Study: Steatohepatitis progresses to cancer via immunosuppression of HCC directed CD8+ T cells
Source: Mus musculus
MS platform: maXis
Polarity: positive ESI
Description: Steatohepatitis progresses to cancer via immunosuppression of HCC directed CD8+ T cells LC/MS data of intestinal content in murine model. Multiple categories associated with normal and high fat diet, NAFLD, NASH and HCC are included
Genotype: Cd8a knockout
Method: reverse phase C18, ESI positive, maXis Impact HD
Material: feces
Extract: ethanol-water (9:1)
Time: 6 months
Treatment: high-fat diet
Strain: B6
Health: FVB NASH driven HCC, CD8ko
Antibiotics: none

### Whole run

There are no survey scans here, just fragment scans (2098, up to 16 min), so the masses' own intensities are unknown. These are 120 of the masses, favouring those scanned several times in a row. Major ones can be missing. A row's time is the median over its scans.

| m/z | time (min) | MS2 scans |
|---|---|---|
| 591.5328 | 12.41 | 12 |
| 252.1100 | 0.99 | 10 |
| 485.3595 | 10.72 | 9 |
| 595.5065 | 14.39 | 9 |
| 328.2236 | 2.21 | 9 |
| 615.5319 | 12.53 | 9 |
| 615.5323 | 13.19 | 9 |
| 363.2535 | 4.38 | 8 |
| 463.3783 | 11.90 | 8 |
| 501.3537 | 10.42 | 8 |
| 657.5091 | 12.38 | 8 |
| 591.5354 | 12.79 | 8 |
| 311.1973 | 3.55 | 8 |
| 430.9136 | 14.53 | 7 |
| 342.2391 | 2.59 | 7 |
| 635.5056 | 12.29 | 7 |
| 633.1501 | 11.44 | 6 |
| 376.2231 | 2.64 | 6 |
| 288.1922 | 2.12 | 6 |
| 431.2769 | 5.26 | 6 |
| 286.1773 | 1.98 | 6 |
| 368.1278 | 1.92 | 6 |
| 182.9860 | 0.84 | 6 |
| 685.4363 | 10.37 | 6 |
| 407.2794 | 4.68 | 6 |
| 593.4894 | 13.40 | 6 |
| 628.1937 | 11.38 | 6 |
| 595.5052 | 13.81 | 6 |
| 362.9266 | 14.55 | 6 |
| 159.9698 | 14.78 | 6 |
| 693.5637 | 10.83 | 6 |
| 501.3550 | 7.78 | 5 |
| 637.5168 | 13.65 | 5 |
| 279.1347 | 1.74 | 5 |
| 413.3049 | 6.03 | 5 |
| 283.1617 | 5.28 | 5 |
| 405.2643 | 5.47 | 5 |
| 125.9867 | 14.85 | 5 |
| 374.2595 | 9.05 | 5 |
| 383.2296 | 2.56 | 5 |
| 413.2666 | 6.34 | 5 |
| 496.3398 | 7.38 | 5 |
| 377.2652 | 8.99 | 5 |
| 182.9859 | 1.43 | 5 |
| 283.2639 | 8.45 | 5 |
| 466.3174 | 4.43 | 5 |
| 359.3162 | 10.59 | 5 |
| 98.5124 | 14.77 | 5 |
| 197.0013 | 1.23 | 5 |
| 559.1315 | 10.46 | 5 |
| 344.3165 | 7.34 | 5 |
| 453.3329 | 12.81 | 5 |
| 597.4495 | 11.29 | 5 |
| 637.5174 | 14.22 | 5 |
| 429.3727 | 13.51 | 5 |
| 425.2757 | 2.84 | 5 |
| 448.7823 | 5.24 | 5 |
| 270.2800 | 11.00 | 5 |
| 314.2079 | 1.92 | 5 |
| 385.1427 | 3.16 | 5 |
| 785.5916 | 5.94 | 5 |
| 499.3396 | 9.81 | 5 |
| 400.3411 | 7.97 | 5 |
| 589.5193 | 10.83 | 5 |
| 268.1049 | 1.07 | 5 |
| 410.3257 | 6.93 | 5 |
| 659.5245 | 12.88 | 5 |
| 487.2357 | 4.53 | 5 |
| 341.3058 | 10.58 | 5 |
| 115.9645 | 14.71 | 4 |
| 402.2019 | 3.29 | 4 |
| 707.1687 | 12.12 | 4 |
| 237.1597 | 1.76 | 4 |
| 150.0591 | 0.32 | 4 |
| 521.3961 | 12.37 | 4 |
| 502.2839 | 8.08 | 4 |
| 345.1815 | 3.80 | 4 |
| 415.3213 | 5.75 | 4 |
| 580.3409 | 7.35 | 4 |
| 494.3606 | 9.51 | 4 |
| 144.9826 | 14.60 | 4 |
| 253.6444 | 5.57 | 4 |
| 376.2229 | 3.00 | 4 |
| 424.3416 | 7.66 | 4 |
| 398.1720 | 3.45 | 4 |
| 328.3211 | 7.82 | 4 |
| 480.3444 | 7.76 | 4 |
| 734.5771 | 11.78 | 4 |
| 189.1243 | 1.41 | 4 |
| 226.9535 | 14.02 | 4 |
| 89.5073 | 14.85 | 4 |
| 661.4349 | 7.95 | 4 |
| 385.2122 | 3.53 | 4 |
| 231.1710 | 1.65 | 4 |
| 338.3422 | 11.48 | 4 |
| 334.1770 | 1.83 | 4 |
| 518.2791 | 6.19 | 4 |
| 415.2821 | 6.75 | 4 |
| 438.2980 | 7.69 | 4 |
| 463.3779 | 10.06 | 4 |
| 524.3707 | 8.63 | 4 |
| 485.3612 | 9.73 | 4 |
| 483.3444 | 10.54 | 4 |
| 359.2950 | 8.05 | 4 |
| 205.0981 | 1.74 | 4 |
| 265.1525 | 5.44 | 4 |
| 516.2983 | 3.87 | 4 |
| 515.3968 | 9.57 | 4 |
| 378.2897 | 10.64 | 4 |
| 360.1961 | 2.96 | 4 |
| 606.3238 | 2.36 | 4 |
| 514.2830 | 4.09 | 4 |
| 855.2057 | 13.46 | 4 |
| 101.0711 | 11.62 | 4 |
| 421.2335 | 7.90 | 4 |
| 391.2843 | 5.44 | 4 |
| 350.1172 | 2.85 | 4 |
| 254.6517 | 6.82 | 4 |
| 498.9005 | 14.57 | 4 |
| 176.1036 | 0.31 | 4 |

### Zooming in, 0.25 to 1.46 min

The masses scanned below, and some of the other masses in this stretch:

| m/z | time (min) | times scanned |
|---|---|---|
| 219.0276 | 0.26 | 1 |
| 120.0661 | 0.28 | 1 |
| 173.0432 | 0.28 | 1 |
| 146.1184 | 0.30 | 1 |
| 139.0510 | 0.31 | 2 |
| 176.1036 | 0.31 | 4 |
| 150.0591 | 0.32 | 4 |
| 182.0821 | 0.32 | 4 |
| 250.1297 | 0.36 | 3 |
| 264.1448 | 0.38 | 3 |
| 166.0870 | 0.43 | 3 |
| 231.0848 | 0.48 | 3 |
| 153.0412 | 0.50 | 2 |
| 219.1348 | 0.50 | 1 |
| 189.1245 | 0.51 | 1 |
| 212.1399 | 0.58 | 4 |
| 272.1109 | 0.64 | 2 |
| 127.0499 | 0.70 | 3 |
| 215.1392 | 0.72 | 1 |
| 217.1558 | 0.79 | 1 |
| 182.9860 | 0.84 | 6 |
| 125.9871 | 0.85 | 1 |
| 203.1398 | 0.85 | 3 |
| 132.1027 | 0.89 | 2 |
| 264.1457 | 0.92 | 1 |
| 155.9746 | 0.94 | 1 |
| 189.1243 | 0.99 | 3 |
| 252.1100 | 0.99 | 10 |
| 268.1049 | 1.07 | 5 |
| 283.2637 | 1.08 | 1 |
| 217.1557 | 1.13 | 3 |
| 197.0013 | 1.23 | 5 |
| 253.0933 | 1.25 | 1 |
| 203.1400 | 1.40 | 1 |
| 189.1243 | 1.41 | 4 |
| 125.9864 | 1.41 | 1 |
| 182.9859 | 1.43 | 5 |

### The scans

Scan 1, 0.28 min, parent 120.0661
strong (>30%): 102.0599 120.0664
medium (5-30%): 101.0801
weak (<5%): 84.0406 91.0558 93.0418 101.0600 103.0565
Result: Tentative composition C4H10NO3+.

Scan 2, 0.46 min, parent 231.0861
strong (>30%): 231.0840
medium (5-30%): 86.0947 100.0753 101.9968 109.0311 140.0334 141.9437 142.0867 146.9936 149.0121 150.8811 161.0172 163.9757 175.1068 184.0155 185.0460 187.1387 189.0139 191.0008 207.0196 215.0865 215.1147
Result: Precursor loses C2H6O to 185.0460. Fragments with one fitting formula: 86.0947 C5H12N+. Often a marker: 86.0947 (leucine or isoleucine immonium); isomers are possible. No confident formula. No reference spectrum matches.

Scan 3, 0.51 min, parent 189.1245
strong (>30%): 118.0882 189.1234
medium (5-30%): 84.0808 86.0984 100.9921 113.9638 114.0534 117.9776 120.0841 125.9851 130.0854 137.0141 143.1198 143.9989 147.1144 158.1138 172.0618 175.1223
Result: The ion is C8H17N2O3+. This scan alone may not settle the call. Much of the strong signal is not assigned to this ion.

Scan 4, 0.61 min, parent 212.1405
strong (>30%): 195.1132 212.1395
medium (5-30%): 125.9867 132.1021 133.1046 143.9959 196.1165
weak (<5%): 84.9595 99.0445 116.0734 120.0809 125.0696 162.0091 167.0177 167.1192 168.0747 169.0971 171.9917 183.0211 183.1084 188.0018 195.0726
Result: The ion is C10H18N3O2+. This scan alone may not settle the call. Estimated probability 0.97.
Candidates for C10H17N3O2 [M+H]+, with the chance of each:
- NCCCC1NC(=O)C2CCCN2C1=O 0.25
- other 0.75
Peak assignments:
- 132.1021 C6H14NO2+ (C4H4N2 lost)
- 195.1132 C10H15N2O2+ (NH3 lost)
- 212.1395 C10H18N3O2+ precursor

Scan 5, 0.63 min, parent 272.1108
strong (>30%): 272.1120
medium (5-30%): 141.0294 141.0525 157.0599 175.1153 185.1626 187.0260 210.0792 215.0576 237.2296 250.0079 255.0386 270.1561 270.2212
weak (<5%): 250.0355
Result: The ion is C10H19NNaO6+. Another ion of the same compound would help confirm this.

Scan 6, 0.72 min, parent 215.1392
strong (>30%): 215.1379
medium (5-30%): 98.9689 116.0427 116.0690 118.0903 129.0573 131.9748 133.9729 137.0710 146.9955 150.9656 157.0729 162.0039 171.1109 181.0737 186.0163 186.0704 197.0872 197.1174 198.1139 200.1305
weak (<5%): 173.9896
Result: Tentative composition C10H19N2O3+. This scan alone may not settle the call.

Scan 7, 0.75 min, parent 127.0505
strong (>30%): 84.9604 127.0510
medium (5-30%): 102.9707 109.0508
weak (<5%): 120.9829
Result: The ion is C5H7N2O2+. This scan alone may not settle the call.

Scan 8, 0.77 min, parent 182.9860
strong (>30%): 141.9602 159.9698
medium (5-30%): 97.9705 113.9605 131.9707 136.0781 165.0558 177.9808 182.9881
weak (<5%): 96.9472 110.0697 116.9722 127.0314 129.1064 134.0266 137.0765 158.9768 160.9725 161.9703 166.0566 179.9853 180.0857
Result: Likely inorganic or metal-containing ion. Estimated probability 0.80.

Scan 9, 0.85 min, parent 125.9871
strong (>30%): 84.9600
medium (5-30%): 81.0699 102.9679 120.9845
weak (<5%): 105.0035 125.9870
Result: Likely calcium adduct ion: CaC3H4NO2+. Estimated probability 0.65.

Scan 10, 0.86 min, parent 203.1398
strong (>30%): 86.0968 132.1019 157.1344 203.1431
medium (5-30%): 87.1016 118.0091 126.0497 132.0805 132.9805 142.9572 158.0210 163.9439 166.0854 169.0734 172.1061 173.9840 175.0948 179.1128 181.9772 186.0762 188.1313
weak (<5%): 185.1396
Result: Precursor loses CH2O2 to 157.1344. Fragments with one fitting formula: 86.0968 C5H12N+. Often a marker: 86.0968 (leucine or isoleucine immonium); isomers are possible. Ranked ion formulas (unconfirmed): C9H19N2O3+ 0.18. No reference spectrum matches.

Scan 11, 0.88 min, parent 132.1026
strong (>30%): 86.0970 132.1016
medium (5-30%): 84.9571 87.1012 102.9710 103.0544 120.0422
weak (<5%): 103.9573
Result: [M+H]+ of C6H13NO2; a weak lead is Leucine, CC(C)CC(N)C(=O)O or something close to it. Estimated probability 0.59. Likely class: Carboxylic acids and derivatives.
Candidates for C6H13NO2 [M+H]+, with the chance of each:
- Leucine, CC(C)CC(N)C(=O)O 0.29
- Isoleucine, CCC(C)C(N)C(=O)O 0.05
- other 0.66
Peak assignments:
- 86.0970 C5H12N+ (CH2O2 lost)
- 132.1016 C6H14NO2+ precursor

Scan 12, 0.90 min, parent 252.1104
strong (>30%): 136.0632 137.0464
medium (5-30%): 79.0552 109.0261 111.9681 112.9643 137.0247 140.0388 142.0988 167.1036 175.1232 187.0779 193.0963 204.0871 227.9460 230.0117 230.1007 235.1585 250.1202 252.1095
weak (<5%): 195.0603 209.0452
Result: [M+H]+ of C10H13N5O3; best candidate, uncertain: cordycepin, Nc1ncnc2c1ncn2C1OC(CO)CC1O. Estimated probability 0.58.
Candidates for C10H13N5O3 [M+H]+, with the chance of each:
- cordycepin, Nc1ncnc2c1ncn2C1OC(CO)CC1O 0.58
- other 0.42
Peak assignments:
- 79.0552 C6H7+ (C4H7N5O3 lost)
- 137.0247 C7H5O3+ (C3H9N5 lost)
- 137.0464 C5H5N4O+ (C5H9NO2 lost)
- 204.0871 C9H10N5O+ (CH4O2 lost)
- 252.1095 C10H14N5O3+ precursor

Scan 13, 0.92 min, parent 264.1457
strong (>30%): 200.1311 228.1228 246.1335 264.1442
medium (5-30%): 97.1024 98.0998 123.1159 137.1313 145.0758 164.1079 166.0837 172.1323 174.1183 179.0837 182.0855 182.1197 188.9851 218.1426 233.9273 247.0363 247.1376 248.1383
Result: Tentative composition C11H22NO6+. This scan alone may not settle the call. Estimated probability 0.80.
Peak assignments:
- 97.1024 C7H13+ (C4H9NO6 lost)
- 123.1159 C9H15+ (C2H7NO6 lost)
- 137.1313 C10H17+ (CH5NO6 lost)
- 164.1079 C10H14NO+
- 172.1323 C9H18NO2+ (C2H4O4 lost)
- 228.1228 C11H18NO4+ (2 H2O lost)
- 246.1335 C11H20NO5+ (H2O lost)
- 264.1442 C11H22NO6+ precursor

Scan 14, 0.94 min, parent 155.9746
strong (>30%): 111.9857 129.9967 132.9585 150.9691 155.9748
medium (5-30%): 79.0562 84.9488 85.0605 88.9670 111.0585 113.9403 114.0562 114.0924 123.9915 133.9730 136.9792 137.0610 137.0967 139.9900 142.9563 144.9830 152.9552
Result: Likely inorganic or metal-containing ion. This scan alone may not settle the call. Estimated probability 0.78.

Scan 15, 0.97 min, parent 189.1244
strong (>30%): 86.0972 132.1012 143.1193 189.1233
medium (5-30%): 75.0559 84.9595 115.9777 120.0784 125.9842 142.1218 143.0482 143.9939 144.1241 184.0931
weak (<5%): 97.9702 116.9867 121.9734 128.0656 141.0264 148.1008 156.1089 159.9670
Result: Likely formula C8H16N2O3 ([M+H]+, ion C8H17N2O3+). Estimated probability 0.93. Likely class: Carboxylic acids and derivatives. This scan alone may not settle the call.
Candidates for C8H16N2O3 [M+H]+, with the chance of each:
- Gly-Leu, CC(C)CC(NC(=O)CN)C(=O)O 0.32
- Gly-Ile, CCC(C)C(NC(=O)CN)C(=O)O 0.09
- H-Gly-NLE-OH, CCCCC(NC(=O)CN)C(=O)O 0.03
- other 0.56
Peak assignments:
- 75.0559 C2H7N2O+ (C6H10O2 lost)
- 86.0972 C5H12N+ (C3H5NO3 lost)
- 132.1012 C6H14NO2+ (C2H3NO lost)
- 143.1193 C7H15N2O+ (CH2O2 lost)
- 189.1233 C8H17N2O3+ precursor

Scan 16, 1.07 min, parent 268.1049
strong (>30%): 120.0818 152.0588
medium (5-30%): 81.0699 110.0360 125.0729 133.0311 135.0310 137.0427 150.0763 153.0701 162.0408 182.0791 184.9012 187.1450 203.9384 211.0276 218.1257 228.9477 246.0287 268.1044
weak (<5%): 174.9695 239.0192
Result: Likely formula C10H13N5O4 ([M+H]+, ion C10H14N5O4+). Estimated probability 0.88.
Candidates for C10H13N5O4 [M+H]+, with the chance of each:
- Nc1nc(=O)c2ncn(C3OC(CO)CC3O)c2[nH]1 0.13
- Oxetanocin G, N=c1nc(O)c2ncn(C3OC(CO)C3CO)c2[nH]1 0.08
- Nc1[nH]c(=O)nc2c1ncn2C1OC(CO)CC1O 0.04
- other 0.75
Peak assignments:
- 81.0699 C6H9+ (C4H5N5O4 lost)
- 120.0818 C8H10N+ (C2H4N4O4 lost)
- 135.0310 C5H3N4O+ (C5H11NO3 lost)
- 162.0408 C6H4N5O+ (C4H10O3 lost)
- 268.1044 C10H14N5O4+ precursor

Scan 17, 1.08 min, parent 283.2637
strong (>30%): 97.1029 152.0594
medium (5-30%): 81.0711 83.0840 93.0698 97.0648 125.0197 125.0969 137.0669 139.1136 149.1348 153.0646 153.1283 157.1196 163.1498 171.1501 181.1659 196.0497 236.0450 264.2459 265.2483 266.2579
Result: Tentative composition C18H35O2+. Much of the strong signal is not assigned to this ion.

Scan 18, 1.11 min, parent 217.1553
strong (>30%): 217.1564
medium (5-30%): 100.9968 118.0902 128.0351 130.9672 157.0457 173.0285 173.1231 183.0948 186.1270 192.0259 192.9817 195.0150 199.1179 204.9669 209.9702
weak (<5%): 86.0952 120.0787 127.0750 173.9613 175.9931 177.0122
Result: The ion is C10H21N2O3+. This scan alone may not settle the call.

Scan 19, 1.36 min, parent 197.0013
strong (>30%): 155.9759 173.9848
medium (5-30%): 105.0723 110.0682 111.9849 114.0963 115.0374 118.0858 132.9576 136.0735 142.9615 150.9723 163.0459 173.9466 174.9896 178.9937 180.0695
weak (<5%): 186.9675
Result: Likely inorganic or metal-containing ion. Estimated probability 0.80.

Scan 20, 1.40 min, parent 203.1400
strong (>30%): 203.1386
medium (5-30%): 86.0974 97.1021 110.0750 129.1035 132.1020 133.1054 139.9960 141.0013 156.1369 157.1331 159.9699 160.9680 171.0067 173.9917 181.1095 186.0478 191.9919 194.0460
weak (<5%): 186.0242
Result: Likely formula C9H18N2O3 ([M+H]+, ion C9H19N2O3+).

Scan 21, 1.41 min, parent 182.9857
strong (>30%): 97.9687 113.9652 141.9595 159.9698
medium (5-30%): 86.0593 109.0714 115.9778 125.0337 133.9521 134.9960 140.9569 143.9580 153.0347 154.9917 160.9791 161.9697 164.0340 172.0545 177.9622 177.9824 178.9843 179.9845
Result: Likely inorganic or metal-containing ion. Estimated probability 0.80.

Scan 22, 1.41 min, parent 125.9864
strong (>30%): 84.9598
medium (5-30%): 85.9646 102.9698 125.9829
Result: Likely calcium adduct ion: CaC3H4NO2+. Estimated probability 0.65.

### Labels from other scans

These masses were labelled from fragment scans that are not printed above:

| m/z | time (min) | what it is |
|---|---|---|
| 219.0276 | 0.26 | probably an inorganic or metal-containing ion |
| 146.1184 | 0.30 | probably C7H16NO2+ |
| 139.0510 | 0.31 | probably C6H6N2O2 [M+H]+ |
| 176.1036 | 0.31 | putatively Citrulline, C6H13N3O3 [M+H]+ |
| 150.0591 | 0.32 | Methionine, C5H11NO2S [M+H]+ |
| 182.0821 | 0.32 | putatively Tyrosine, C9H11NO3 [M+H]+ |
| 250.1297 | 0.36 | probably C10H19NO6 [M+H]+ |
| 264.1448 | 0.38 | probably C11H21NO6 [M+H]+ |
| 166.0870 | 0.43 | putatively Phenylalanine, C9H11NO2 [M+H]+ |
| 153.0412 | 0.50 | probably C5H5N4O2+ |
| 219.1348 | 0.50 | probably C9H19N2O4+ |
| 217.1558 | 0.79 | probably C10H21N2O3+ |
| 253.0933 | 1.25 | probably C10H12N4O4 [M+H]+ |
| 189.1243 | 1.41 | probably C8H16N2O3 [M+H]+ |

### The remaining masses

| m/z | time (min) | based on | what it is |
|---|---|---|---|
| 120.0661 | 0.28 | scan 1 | tentatively C4H10NO3+ |
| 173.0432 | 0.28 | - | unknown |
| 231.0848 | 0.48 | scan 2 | unknown |
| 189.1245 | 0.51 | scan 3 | probably C8H17N2O3+ (the spectrum may be mixed) |
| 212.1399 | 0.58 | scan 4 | probably C10H18N3O2+ |
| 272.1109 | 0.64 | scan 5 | probably C10H19NNaO6+ |
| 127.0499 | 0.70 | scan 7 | probably C5H7N2O2+ |
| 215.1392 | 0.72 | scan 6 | tentatively C10H19N2O3+ |
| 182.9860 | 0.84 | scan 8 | probably an inorganic or metal-containing ion |
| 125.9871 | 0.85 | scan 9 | probably a calcium adduct ion |
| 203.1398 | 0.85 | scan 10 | unknown |
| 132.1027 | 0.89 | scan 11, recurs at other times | tentatively Leucine or an isomer, C6H13NO2 [M+H]+ (perhaps background, or a peak's tail) |
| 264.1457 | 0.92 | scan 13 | tentatively C11H22NO6+ |
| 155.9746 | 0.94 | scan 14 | probably an inorganic or metal-containing ion |
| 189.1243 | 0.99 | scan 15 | probably C8H16N2O3 [M+H]+ |
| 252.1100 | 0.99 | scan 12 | tentatively cordycepin, C10H13N5O3 [M+H]+ |
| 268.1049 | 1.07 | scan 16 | probably C10H13N5O4 [M+H]+ |
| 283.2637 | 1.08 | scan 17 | tentatively C18H35O2+ (the spectrum may be mixed) |
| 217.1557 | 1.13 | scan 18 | probably C10H21N2O3+ |
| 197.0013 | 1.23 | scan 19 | probably an inorganic or metal-containing ion |
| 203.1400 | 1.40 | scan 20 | probably C9H18N2O3 [M+H]+ |
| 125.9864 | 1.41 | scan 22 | probably a calcium adduct ion |
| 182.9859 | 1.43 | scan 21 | probably an inorganic or metal-containing ion |